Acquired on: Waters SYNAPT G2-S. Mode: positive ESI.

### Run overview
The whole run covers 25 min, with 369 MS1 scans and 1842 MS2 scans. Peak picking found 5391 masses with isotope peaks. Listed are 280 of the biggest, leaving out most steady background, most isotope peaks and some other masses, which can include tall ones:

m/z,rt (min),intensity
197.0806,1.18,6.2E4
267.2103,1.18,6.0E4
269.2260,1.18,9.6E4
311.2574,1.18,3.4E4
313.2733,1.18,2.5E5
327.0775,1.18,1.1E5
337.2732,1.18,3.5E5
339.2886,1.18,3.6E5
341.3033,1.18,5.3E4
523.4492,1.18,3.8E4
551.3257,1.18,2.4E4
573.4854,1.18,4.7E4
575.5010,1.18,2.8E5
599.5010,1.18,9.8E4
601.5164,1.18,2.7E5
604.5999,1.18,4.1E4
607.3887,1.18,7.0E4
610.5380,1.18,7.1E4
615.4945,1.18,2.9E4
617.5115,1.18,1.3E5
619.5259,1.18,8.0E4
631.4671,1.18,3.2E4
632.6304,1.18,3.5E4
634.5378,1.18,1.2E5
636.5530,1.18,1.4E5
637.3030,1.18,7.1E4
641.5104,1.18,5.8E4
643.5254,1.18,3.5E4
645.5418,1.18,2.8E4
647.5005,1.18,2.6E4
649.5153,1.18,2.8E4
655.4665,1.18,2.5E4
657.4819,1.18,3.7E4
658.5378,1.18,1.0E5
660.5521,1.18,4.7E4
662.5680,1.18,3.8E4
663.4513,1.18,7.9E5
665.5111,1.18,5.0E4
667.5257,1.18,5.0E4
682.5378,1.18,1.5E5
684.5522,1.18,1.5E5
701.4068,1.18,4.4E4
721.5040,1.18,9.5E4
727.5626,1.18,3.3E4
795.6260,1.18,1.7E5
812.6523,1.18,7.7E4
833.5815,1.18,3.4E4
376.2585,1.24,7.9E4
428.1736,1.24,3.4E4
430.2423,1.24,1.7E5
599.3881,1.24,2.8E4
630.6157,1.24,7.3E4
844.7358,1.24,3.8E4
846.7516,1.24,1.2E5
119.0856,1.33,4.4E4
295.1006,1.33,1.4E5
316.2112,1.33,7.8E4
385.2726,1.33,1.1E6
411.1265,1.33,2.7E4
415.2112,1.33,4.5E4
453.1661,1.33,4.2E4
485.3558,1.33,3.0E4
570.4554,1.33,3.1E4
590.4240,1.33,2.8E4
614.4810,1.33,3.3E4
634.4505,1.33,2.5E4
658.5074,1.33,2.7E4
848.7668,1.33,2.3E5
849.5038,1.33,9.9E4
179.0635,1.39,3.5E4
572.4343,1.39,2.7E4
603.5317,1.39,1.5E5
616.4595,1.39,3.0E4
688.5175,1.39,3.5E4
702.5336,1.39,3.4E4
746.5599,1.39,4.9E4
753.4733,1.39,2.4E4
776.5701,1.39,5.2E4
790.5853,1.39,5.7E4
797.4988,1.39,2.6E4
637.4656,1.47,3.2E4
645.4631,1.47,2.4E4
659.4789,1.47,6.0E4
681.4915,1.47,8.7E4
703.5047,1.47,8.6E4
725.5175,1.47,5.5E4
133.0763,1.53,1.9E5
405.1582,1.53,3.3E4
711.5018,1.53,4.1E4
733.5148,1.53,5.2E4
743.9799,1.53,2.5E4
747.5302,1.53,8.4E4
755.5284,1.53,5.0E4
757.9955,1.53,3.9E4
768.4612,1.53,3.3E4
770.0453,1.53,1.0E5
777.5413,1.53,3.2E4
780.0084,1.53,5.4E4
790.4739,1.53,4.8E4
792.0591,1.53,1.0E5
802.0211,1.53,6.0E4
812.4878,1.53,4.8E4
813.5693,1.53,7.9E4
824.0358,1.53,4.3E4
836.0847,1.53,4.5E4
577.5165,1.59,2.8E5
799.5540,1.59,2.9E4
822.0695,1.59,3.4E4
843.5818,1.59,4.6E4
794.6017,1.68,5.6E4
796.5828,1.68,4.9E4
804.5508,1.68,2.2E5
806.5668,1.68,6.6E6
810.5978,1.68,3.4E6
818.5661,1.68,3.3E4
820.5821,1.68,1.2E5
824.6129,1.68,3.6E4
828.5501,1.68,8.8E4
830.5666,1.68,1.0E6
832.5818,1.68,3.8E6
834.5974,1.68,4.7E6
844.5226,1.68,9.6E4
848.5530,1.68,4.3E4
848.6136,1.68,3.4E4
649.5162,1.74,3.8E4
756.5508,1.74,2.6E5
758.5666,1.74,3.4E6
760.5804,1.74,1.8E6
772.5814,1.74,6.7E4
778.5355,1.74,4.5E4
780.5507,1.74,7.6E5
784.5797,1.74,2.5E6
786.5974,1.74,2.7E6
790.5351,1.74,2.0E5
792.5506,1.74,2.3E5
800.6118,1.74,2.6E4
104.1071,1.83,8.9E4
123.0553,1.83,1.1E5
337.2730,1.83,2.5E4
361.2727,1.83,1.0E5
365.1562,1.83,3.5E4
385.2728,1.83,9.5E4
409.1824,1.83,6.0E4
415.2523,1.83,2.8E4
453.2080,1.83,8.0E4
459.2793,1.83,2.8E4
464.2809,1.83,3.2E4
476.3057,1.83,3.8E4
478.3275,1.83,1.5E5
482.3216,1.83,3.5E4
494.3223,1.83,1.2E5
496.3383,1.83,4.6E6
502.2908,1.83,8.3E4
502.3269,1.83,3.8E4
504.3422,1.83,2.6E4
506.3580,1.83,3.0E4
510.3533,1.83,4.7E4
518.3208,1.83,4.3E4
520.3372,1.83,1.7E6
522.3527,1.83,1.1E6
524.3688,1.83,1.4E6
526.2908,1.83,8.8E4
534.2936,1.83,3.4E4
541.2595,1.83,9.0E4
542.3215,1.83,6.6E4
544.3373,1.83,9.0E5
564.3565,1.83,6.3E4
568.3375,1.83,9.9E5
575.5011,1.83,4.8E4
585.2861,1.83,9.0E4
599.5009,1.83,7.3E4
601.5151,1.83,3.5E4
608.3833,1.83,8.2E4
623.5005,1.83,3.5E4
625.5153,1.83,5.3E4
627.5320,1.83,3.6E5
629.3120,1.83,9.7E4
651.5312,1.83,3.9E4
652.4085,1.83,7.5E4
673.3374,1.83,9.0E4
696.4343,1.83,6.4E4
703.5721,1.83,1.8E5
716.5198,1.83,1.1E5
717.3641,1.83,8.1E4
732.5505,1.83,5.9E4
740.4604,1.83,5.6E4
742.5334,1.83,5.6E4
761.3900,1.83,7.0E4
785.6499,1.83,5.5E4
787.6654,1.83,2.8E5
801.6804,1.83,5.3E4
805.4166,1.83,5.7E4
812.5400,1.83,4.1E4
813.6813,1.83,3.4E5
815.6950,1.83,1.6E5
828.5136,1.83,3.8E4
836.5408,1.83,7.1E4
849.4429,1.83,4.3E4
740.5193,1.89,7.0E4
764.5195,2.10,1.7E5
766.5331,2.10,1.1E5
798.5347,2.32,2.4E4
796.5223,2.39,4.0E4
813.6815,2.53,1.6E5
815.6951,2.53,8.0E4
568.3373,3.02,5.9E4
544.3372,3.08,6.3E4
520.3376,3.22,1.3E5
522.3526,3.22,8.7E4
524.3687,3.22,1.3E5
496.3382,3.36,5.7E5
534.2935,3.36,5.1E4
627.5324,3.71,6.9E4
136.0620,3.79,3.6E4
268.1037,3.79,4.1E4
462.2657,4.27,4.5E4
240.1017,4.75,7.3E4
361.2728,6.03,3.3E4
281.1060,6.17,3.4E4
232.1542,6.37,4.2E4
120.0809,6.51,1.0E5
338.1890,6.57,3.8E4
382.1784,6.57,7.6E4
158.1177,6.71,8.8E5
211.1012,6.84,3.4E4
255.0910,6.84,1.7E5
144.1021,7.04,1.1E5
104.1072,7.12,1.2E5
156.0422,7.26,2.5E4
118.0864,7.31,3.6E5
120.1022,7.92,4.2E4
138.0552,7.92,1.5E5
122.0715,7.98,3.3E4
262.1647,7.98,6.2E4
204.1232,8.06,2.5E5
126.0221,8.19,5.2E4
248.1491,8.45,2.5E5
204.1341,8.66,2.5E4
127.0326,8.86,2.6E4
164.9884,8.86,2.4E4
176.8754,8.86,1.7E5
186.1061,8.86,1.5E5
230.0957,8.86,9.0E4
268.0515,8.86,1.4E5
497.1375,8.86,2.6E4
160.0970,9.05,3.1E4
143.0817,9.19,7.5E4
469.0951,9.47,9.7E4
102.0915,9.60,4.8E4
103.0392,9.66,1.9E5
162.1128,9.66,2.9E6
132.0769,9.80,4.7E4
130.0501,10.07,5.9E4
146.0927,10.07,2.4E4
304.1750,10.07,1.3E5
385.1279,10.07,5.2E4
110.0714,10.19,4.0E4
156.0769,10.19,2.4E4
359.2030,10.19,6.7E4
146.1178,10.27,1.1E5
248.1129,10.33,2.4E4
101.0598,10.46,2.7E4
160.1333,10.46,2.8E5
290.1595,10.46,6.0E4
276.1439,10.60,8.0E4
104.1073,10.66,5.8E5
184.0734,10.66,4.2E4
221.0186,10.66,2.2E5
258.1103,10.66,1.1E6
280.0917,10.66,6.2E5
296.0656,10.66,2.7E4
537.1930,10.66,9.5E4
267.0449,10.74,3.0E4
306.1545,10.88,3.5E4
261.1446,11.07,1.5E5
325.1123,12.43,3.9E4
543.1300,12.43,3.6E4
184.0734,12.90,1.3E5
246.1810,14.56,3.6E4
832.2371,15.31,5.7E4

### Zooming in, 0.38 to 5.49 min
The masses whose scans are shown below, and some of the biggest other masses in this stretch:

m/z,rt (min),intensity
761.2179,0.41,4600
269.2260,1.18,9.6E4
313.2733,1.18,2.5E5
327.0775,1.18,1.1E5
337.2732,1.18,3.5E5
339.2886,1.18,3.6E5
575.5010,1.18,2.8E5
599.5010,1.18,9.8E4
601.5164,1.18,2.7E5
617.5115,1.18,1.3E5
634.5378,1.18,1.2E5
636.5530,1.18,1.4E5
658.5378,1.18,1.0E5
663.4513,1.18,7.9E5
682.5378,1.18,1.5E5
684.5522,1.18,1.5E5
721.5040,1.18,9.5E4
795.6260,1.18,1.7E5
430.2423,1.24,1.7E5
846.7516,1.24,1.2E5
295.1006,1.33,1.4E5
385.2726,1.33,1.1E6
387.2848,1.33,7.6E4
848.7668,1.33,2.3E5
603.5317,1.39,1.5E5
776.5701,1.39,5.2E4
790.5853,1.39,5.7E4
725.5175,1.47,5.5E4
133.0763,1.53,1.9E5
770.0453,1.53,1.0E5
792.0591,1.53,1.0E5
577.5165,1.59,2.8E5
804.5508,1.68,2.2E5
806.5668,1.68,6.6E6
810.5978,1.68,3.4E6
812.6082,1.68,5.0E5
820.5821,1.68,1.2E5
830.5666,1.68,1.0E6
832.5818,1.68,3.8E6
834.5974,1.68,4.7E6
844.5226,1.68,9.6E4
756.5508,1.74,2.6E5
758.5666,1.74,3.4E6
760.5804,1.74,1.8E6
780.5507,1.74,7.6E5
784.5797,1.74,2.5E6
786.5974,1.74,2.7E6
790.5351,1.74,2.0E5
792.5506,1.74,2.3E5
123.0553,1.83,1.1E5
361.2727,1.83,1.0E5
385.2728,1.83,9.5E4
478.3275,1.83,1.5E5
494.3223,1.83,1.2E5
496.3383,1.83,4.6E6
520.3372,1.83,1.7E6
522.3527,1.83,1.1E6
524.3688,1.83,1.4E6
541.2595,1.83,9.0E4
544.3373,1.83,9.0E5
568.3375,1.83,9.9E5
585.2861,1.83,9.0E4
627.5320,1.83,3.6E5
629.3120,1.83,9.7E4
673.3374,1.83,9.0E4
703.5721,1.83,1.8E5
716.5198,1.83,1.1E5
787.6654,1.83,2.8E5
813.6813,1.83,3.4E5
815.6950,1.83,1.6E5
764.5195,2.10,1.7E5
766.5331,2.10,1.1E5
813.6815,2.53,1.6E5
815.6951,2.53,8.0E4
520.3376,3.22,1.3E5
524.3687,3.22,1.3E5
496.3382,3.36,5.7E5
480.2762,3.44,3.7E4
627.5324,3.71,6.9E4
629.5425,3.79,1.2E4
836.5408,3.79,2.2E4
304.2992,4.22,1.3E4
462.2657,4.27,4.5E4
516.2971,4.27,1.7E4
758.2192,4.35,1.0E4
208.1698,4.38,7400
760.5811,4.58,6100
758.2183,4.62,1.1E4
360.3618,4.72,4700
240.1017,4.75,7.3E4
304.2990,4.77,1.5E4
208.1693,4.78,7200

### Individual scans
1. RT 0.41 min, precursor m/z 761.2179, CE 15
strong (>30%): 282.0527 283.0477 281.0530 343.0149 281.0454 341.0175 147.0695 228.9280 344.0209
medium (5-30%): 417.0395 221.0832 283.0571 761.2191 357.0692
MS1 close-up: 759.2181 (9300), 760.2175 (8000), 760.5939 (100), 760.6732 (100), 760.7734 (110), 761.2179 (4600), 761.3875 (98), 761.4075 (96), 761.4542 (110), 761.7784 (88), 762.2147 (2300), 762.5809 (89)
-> Likely siloxane background ion. A better scan would help confirm this.

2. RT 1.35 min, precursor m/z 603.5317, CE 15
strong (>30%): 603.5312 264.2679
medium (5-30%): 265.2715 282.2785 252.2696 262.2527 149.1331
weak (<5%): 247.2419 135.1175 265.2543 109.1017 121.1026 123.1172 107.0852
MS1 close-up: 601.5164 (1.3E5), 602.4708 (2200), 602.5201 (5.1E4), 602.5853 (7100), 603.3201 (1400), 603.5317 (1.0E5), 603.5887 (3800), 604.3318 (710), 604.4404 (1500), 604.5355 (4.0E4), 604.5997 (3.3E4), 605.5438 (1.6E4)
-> Small ions: 149.1331 C11H17+. Ranked ion formulas (unconfirmed): C34H71N2O6+ 0.16. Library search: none.

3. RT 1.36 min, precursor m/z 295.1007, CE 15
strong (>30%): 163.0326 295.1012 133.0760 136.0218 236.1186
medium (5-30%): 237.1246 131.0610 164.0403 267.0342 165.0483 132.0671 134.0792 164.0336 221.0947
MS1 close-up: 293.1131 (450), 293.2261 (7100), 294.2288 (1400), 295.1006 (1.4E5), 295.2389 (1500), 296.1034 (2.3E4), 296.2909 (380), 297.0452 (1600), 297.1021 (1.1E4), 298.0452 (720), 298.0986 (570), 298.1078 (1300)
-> Assigned product ions: 236.1186 C15H14N3+, 163.0326 C8H7N2S+, 136.0218 C7H6NS+, 133.0760 C8H9N2+. Best ion formula, uncertain: C16H15N4S+.

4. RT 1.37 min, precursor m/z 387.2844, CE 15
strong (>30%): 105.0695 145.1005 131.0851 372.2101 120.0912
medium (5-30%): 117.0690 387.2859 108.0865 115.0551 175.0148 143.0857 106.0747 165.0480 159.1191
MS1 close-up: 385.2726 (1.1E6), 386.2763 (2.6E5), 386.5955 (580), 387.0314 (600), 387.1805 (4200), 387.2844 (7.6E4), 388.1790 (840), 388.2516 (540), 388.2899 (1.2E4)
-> Small ions: 143.0857 C11H11+, 115.0551 C9H7+, 105.0695 C8H9+. Formula: undetermined. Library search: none.

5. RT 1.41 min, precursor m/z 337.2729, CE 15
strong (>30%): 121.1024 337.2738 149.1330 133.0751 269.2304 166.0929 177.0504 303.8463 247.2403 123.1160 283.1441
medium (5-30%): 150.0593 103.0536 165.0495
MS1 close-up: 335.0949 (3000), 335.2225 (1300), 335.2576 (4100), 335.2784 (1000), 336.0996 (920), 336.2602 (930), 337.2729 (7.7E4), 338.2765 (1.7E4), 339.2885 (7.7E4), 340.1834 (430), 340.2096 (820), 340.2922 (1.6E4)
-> Peaks explained: 149.1330 C11H17+, 121.1024 C9H13+. Best ion formula, uncertain: C21H37O3+. Some main peaks are unassigned, so the spectrum may be mixed.

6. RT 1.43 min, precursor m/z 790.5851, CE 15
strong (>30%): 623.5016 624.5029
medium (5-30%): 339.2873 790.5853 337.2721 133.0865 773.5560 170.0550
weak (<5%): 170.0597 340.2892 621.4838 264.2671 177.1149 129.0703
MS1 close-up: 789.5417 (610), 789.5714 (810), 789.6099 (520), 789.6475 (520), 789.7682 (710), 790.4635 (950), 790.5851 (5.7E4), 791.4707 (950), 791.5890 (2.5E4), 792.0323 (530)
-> Best ion formula, uncertain: C39H84NO14+. The call may need more than this one scan.

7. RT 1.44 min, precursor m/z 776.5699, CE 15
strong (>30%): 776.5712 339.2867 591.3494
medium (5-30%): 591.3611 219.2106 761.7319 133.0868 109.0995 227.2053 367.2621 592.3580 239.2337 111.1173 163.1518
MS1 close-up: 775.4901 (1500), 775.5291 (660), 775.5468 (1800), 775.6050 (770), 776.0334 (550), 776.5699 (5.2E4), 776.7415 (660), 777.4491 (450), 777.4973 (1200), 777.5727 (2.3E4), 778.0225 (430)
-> Small ions: 133.0868 C6H13O3+, 111.1173 C8H15+. Often a marker: 133.0868 (polyethylene glycol unit); isomers are possible. Formula: undetermined. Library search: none.

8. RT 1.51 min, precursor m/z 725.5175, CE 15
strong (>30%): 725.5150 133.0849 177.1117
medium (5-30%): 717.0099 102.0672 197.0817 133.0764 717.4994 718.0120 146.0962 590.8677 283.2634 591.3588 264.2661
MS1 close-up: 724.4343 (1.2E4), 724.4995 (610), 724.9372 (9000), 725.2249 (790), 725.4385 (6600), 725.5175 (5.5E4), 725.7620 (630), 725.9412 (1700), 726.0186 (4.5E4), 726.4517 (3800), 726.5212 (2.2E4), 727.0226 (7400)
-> Small ions: 146.0962 C10H12N+. Formula: undetermined. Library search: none. The spectrum may be mixed.

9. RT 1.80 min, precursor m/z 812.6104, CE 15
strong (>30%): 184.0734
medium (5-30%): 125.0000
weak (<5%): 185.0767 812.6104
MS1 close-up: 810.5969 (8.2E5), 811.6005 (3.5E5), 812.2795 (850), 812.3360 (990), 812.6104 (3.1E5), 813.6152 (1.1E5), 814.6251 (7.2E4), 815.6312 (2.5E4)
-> Likely formula C46H86NO8P ([M+H]+, ion C46H87NO8P+). Class: Glycerophospholipids. A better scan would help confirm this.

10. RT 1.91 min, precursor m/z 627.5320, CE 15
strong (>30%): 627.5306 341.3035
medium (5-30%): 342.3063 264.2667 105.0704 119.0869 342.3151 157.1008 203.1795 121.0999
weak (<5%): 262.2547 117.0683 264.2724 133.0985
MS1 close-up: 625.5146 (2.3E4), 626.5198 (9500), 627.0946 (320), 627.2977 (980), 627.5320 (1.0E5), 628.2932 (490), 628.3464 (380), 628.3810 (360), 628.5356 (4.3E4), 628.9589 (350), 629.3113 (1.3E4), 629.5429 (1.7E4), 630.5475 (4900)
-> Best ion formula, uncertain: C41H71O4+. A better scan would help confirm this.

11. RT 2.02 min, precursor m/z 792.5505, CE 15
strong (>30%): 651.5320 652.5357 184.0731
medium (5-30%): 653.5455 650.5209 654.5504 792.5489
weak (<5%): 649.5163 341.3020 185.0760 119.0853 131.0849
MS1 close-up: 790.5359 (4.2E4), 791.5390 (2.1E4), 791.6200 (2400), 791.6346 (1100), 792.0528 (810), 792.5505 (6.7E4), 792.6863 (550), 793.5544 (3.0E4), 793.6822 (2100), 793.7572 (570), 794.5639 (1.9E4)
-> Precursor loses C2H8NO4P to 651.5320. The ion is C45H79NO8P+. Class: Glycerophospholipids.

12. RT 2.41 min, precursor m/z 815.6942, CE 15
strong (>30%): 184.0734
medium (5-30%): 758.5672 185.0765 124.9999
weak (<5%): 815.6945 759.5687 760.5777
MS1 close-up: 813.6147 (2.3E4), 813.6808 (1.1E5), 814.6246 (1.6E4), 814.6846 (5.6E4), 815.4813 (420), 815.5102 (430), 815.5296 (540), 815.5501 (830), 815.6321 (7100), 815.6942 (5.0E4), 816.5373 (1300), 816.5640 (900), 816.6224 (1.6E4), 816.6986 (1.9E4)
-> Likely the lipid SM 42:2;O2 (C47H93N2O6P, [M+H]+). The selected precursor is its M+2 isotope peak.

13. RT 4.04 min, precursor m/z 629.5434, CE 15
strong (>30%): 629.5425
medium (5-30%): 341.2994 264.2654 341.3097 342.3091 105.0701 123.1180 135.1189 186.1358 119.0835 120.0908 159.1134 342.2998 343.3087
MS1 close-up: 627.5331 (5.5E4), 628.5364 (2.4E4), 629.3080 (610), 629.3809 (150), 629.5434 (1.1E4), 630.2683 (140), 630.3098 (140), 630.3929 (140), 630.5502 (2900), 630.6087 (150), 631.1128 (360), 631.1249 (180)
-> Small ions: 123.1180 C9H15+, 105.0701 C8H9+. Formula: undetermined. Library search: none.

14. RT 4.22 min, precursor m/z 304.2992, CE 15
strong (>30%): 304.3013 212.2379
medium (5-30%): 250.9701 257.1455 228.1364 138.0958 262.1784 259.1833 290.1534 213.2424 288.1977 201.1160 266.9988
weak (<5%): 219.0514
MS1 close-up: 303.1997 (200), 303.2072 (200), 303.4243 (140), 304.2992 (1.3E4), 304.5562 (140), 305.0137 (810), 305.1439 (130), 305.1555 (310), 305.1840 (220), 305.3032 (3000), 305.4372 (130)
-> Tentatively Benzododecinium, CCCCCCCCCCCC[N+](C)(C)Cc1ccccc1 or a related isomer (C21H38N, [M]+).

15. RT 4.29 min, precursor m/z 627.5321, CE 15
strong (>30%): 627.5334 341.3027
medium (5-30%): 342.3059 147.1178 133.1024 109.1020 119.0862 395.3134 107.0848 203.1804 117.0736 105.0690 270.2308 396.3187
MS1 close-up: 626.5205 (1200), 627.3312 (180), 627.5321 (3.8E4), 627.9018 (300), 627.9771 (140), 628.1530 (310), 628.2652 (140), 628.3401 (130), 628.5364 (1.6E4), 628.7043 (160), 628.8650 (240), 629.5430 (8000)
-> Best ion formula, uncertain: C41H71O4+. A better scan would help confirm this.

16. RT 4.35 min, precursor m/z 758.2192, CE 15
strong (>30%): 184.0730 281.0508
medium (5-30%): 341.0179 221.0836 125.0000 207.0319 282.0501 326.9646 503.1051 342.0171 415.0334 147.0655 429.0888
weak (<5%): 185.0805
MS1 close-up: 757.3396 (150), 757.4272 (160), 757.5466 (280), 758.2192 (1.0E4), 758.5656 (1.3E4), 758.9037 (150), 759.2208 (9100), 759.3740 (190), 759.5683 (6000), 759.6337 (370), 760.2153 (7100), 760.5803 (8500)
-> Likely siloxane background ion. A better scan would help confirm this. The spectrum may be mixed.

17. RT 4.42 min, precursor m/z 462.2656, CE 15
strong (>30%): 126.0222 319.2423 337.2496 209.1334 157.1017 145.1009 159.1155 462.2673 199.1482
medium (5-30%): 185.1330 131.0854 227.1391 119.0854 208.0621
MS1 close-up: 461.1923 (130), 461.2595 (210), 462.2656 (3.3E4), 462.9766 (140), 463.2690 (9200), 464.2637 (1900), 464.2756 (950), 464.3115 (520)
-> Peaks explained: 319.2423 C24H31+, 126.0222 C2H8NO3S+. Best ion formula, uncertain: C26H40NO4S+.

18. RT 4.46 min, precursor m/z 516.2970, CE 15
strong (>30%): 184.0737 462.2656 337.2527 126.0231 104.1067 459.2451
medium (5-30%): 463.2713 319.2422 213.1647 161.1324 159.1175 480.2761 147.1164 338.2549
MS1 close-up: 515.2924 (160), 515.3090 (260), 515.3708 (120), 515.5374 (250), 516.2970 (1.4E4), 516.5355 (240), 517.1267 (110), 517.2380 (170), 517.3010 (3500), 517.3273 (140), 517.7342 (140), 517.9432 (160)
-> Precursor loses 2 H2O to 480.2761, 3 H2O to 462.2656. Ranked ion formulas (unconfirmed): C26H46NO7S+ 0.61. The first would be C26H45NO7S as [M+H]+. Under C26H46NO7S+: fragments: 337.2527 C24H33O+, 319.2422 C24H31+, 213.1647 C16H21+, 161.1324 C12H17+, 126.0231 C2H8NO3S+, 104.1067 C5H14NO+. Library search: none. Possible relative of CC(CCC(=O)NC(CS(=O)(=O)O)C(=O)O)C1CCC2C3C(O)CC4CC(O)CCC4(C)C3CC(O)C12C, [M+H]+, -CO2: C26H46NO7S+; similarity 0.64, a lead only.

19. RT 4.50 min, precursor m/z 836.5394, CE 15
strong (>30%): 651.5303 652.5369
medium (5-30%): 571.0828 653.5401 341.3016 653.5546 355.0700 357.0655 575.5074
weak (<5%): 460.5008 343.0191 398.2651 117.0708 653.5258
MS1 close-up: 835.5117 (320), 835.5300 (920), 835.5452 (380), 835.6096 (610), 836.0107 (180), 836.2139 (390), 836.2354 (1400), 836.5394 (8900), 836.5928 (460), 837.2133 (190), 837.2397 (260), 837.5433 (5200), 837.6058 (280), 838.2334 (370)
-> Assigned ions: 653.5546 C43H73O4+, 398.2651 C18H41NO6P+, 357.0655 C22H14O3P+. Level 3: PS 40:6 | C46H78NO10P | [M+H]+. Sum composition; the individual chains are not resolved.

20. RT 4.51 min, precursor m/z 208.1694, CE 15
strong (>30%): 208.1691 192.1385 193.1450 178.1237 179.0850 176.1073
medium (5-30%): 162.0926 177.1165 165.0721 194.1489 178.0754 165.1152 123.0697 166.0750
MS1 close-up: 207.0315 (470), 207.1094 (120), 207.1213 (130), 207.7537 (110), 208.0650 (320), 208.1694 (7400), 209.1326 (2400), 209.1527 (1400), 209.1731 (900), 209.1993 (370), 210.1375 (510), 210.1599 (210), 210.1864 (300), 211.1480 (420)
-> Likely formula C13H21NO ([M+H]+, ion C13H22NO+). A better scan would help confirm this.

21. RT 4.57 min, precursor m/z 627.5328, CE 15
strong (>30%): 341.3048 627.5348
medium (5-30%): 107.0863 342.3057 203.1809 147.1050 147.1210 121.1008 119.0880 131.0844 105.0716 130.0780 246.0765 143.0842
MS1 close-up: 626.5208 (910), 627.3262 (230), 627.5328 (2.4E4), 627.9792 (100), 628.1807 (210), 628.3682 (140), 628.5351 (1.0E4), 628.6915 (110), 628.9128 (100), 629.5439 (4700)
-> Peaks explained: 341.3048 C21H41O3+, 107.0863 C8H11+. Best ion formula, uncertain: C41H71O4+.

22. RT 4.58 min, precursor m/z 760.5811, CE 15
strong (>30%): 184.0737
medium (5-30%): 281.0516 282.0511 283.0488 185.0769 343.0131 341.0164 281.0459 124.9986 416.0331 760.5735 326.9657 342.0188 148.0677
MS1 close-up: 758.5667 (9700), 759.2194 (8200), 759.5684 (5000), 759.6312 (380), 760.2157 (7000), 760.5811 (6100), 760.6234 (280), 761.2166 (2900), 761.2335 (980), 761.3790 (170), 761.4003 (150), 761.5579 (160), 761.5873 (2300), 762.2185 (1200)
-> Likely the lipid PC 34:1 (C42H82NO8P, [M+H]+). The spectrum may be mixed.

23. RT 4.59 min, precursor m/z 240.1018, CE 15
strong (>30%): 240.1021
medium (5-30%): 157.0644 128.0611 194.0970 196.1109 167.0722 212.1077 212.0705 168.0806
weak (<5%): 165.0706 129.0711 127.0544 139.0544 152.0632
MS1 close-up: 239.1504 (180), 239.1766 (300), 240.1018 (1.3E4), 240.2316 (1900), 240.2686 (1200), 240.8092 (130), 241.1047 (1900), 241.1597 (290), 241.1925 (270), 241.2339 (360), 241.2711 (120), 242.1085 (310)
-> Precursor loses CO to 212.1077, C2H4 to 212.0705, CH2O2 to 194.0970, C2H5NO2 to 165.0706. Best ion formula, uncertain: C15H14NO2+.
Candidates for C15H13NO2 [M+H]+, with the chance of each:
4-(6,7-dihydro-5H-cyclopenta[b]pyridin-3-yl)benzoic acid, O=C(O)c1ccc(-c2cnc3c(c2)CCC3)cc1, p=0.06
5-(2,3-dihydro-1H-inden-5-yl)pyridine-3-carboxylic acid, O=C(O)c1cncc(-c2ccc3c(c2)CCC3)c1, p=0.05
none of these, p=0.89

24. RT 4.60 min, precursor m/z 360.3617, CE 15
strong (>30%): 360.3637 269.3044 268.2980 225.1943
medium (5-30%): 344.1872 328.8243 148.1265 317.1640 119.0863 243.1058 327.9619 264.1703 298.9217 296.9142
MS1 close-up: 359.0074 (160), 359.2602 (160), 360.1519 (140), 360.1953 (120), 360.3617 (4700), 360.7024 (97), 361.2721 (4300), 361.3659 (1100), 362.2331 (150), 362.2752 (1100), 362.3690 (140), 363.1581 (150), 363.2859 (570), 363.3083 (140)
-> Best ion formula, uncertain: C25H46N+. Some main peaks are unassigned, so the spectrum may be mixed.

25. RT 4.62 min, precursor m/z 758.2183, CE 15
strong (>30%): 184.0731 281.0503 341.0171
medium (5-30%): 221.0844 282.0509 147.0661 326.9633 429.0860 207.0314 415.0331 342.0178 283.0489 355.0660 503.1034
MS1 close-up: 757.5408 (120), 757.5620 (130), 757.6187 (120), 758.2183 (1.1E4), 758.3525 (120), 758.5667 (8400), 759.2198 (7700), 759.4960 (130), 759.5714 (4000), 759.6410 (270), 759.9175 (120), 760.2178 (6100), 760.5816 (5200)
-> Likely siloxane background ion. A better scan would help confirm this.

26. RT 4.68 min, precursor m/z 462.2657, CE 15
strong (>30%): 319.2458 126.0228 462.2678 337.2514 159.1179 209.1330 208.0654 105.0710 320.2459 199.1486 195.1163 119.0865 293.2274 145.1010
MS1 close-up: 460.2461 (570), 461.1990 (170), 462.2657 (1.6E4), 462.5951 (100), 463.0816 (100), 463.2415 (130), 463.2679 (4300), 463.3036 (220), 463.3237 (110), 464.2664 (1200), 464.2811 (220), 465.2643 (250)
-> Best ion formula, uncertain: C26H40NO4S+. A better scan would help confirm this.

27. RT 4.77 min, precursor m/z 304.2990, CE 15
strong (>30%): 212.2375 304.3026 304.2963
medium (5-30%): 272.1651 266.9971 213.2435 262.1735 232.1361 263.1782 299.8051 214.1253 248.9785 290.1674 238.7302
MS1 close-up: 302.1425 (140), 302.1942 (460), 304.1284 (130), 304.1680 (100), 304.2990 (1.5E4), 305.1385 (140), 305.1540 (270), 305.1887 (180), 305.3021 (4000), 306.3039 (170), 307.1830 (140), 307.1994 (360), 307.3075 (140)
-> Tentatively Benzododecinium, CCCCCCCCCCCC[N+](C)(C)Cc1ccccc1 or a related isomer (C21H38N, [M]+). Class: Benzene and substituted derivatives.

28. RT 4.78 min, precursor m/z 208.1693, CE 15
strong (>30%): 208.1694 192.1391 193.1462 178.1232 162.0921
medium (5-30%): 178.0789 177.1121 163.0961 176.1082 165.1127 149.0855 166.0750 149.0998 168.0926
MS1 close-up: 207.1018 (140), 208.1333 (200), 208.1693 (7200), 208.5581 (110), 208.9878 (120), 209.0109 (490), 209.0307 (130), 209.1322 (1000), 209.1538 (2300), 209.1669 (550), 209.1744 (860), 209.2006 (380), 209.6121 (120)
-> Likely formula C13H21NO ([M+H]+, ion C13H22NO+). A better scan would help confirm this.

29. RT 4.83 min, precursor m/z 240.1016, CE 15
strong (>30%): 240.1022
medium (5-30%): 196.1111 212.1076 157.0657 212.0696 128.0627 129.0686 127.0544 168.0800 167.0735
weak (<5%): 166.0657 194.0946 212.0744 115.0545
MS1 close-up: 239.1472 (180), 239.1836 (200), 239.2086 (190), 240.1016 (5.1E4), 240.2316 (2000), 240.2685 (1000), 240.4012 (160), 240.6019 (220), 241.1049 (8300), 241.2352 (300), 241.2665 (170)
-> Peaks explained: 212.1076 C14H14NO+, 196.1111 C14H14N+, 157.0657 C11H9O+. Best ion formula, uncertain: C15H14NO2+.

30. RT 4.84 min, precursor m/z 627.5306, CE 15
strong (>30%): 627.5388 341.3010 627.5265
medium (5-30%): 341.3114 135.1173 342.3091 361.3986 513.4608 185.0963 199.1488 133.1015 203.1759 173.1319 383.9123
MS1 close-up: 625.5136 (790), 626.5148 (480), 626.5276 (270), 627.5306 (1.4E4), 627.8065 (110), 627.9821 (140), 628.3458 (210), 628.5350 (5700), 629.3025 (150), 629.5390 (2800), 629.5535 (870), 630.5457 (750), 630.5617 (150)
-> Small ions: 135.1173 C10H15+, 133.1015 C10H13+. Formula: undetermined. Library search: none.

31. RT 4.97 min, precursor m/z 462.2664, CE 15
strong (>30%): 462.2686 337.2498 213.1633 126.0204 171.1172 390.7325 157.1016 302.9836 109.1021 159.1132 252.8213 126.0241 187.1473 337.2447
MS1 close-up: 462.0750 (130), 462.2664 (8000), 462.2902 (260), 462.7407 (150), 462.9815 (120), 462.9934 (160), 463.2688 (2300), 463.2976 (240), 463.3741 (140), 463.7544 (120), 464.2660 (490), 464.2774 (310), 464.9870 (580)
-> Fragments: 213.1633 C16H21+, 171.1172 C13H15+, 157.1016 C12H13+, 109.1021 C8H13+. Best ion formula, uncertain: C26H40NO4S+.

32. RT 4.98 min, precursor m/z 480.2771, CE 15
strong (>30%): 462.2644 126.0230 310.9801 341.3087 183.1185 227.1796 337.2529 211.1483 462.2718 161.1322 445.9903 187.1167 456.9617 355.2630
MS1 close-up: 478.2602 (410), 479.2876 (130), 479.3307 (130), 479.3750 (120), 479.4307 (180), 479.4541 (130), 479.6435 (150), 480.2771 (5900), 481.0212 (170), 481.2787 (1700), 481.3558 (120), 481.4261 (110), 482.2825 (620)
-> Best ion formula, uncertain: C26H42NO5S+.

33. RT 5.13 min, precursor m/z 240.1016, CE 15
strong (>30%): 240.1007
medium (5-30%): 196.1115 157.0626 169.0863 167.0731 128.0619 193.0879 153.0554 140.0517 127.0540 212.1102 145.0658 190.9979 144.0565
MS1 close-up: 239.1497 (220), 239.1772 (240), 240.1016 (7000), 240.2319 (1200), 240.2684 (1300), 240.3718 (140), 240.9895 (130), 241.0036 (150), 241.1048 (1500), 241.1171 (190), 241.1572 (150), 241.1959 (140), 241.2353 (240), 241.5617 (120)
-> Assigned product ions: 196.1115 C14H14N+, 145.0658 C10H9O+, 127.0540 C10H7+. Best ion formula, uncertain: C15H14NO2+.

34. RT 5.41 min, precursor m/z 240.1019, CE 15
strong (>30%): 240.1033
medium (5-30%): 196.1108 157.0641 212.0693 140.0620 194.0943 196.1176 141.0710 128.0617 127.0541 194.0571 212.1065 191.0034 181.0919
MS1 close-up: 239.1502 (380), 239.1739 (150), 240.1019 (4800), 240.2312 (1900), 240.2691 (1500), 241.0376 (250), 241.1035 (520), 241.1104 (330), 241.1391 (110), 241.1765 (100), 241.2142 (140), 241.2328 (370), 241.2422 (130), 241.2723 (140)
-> Small ions: 141.0710 C11H9+, 127.0541 C10H7+. Formula: undetermined. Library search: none. The spectrum may be mixed.

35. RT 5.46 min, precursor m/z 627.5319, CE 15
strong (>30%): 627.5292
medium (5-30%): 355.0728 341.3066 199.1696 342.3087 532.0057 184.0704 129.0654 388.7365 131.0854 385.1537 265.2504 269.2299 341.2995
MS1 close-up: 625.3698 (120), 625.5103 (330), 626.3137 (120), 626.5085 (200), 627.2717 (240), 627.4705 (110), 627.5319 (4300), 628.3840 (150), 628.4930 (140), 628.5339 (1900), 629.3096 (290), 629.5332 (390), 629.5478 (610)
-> Small ions: 131.0854 C10H11+. Formula: undetermined. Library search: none.

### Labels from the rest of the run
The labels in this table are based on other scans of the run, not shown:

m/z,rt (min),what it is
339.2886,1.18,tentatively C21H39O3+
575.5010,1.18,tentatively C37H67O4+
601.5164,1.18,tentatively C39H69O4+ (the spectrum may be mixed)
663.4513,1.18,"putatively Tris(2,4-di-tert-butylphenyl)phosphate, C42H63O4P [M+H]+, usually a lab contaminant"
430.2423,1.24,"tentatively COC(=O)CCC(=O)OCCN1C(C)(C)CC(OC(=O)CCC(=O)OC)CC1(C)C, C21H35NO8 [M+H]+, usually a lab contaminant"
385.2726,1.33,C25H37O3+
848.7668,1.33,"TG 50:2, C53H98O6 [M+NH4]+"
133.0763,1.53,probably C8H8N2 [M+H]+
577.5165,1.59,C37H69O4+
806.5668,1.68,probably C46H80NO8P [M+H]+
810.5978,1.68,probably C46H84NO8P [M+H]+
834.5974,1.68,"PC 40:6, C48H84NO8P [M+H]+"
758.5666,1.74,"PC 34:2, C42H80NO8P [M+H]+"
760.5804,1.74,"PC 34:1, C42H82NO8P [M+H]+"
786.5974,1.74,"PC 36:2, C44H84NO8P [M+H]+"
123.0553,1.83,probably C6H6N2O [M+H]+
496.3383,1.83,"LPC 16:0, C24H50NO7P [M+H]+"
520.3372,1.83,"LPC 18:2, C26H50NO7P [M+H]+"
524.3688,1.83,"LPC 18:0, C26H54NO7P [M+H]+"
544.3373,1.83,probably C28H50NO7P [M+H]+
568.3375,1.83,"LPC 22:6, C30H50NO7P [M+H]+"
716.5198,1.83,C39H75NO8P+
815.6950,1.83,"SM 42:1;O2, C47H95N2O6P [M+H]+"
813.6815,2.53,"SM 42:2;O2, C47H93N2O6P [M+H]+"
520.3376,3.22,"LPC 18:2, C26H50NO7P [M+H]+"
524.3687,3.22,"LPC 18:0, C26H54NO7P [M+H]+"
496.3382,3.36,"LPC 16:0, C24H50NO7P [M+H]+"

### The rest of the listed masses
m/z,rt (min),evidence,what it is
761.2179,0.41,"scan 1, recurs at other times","probably a siloxane background ion (perhaps background, or a peak's tail)"
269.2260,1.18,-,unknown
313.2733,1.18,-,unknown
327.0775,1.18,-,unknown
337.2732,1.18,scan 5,tentatively C21H37O3+ (the spectrum may be mixed)
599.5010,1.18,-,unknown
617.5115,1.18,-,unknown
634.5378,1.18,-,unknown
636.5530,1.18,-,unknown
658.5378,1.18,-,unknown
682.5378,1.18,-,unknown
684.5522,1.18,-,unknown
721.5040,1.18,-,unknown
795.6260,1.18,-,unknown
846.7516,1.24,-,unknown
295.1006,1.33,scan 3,tentatively C16H15N4S+
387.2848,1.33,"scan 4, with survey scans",probably an isotope peak of 385.2726
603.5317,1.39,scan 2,unknown
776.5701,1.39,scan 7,unknown
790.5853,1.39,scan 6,"tentatively C39H84NO14+, in a PEG-type series, so probably a contaminant"
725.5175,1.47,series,"likely a PEG-type polymer or detergent, in a series 44.026 Da apart in neutral mass"
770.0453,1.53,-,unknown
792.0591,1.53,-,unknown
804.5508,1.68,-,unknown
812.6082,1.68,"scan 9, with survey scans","probably an isotope peak of 810.5978, and not the ion that its scan alone suggests"
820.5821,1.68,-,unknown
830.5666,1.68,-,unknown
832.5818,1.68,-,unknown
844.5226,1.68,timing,probably [M+K]+ of the molecule that gives 806.5668 (C46H80NO8P)
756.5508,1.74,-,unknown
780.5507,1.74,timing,probably [M+Na]+ of the molecule that gives 758.5666 (PC 34:2)
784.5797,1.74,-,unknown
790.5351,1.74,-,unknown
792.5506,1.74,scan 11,C45H79NO8P+
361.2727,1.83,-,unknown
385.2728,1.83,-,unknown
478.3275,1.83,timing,probably [M+H-H2O]+ of the molecule that gives 496.3383 (LPC 16:0)
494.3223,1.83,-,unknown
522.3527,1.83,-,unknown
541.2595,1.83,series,"likely a PEG-type polymer or detergent, in a series 44.026 Da apart in neutral mass"
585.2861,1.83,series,"likely a PEG-type polymer or detergent, in a series 44.026 Da apart in neutral mass"
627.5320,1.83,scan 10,tentatively C41H71O4+
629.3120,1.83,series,"likely a PEG-type polymer or detergent, in a series 44.026 Da apart in neutral mass"
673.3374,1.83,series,"likely a PEG-type polymer or detergent, in a series 44.026 Da apart in neutral mass"
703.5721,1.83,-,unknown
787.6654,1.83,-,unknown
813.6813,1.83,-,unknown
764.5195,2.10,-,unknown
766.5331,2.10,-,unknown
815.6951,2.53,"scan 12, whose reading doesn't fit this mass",unknown
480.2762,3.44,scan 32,tentatively C26H42NO5S+
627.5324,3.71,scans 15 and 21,tentatively C41H71O4+
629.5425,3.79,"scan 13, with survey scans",probably an isotope peak of 627.5324
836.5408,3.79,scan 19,"PS 40:6, C46H78NO10P [M+H]+"
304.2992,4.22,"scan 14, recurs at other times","tentatively Benzododecinium or an isomer, C21H38N [M]+, usually a lab contaminant (perhaps background, or a peak's tail)"
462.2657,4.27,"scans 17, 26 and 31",tentatively C26H40NO4S+
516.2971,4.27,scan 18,unknown
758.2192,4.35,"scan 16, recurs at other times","probably a siloxane background ion (perhaps background, or a peak's tail)"
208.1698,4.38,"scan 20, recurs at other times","probably C13H21NO [M+H]+ (perhaps background, or a peak's tail)"
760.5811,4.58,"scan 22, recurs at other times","likely PC 34:1, C42H82NO8P [M+H]+ (the spectrum may be mixed) (perhaps background, or a peak's tail)"
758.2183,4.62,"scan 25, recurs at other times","probably a siloxane background ion (perhaps background, or a peak's tail)"
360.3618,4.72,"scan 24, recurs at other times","tentatively C25H46N+ (the spectrum may be mixed) (perhaps background, or a peak's tail)"
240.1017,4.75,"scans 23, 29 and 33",tentatively C15H14NO2+
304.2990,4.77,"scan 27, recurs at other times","tentatively Benzododecinium or an isomer, C21H38N [M]+, usually a lab contaminant (perhaps background, or a peak's tail)"
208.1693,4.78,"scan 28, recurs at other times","probably C13H21NO [M+H]+ (perhaps background, or a peak's tail)"

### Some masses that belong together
- At 1.68 min, 2 masses probably come from one molecule, C46H80NO8P: 806.5668 [M+H]+ and 844.5226 [M+K]+.
- At 1.74 min, 2 masses probably come from one molecule, PC 34:2 (C42H80NO8P): 758.5666 [M+H]+ and 780.5507 [M+Na]+.
- At 1.83 min, 2 masses probably come from one molecule, LPC 16:0 (C24H50NO7P): 496.3383 [M+H]+ and 478.3275 [M+H-H2O]+.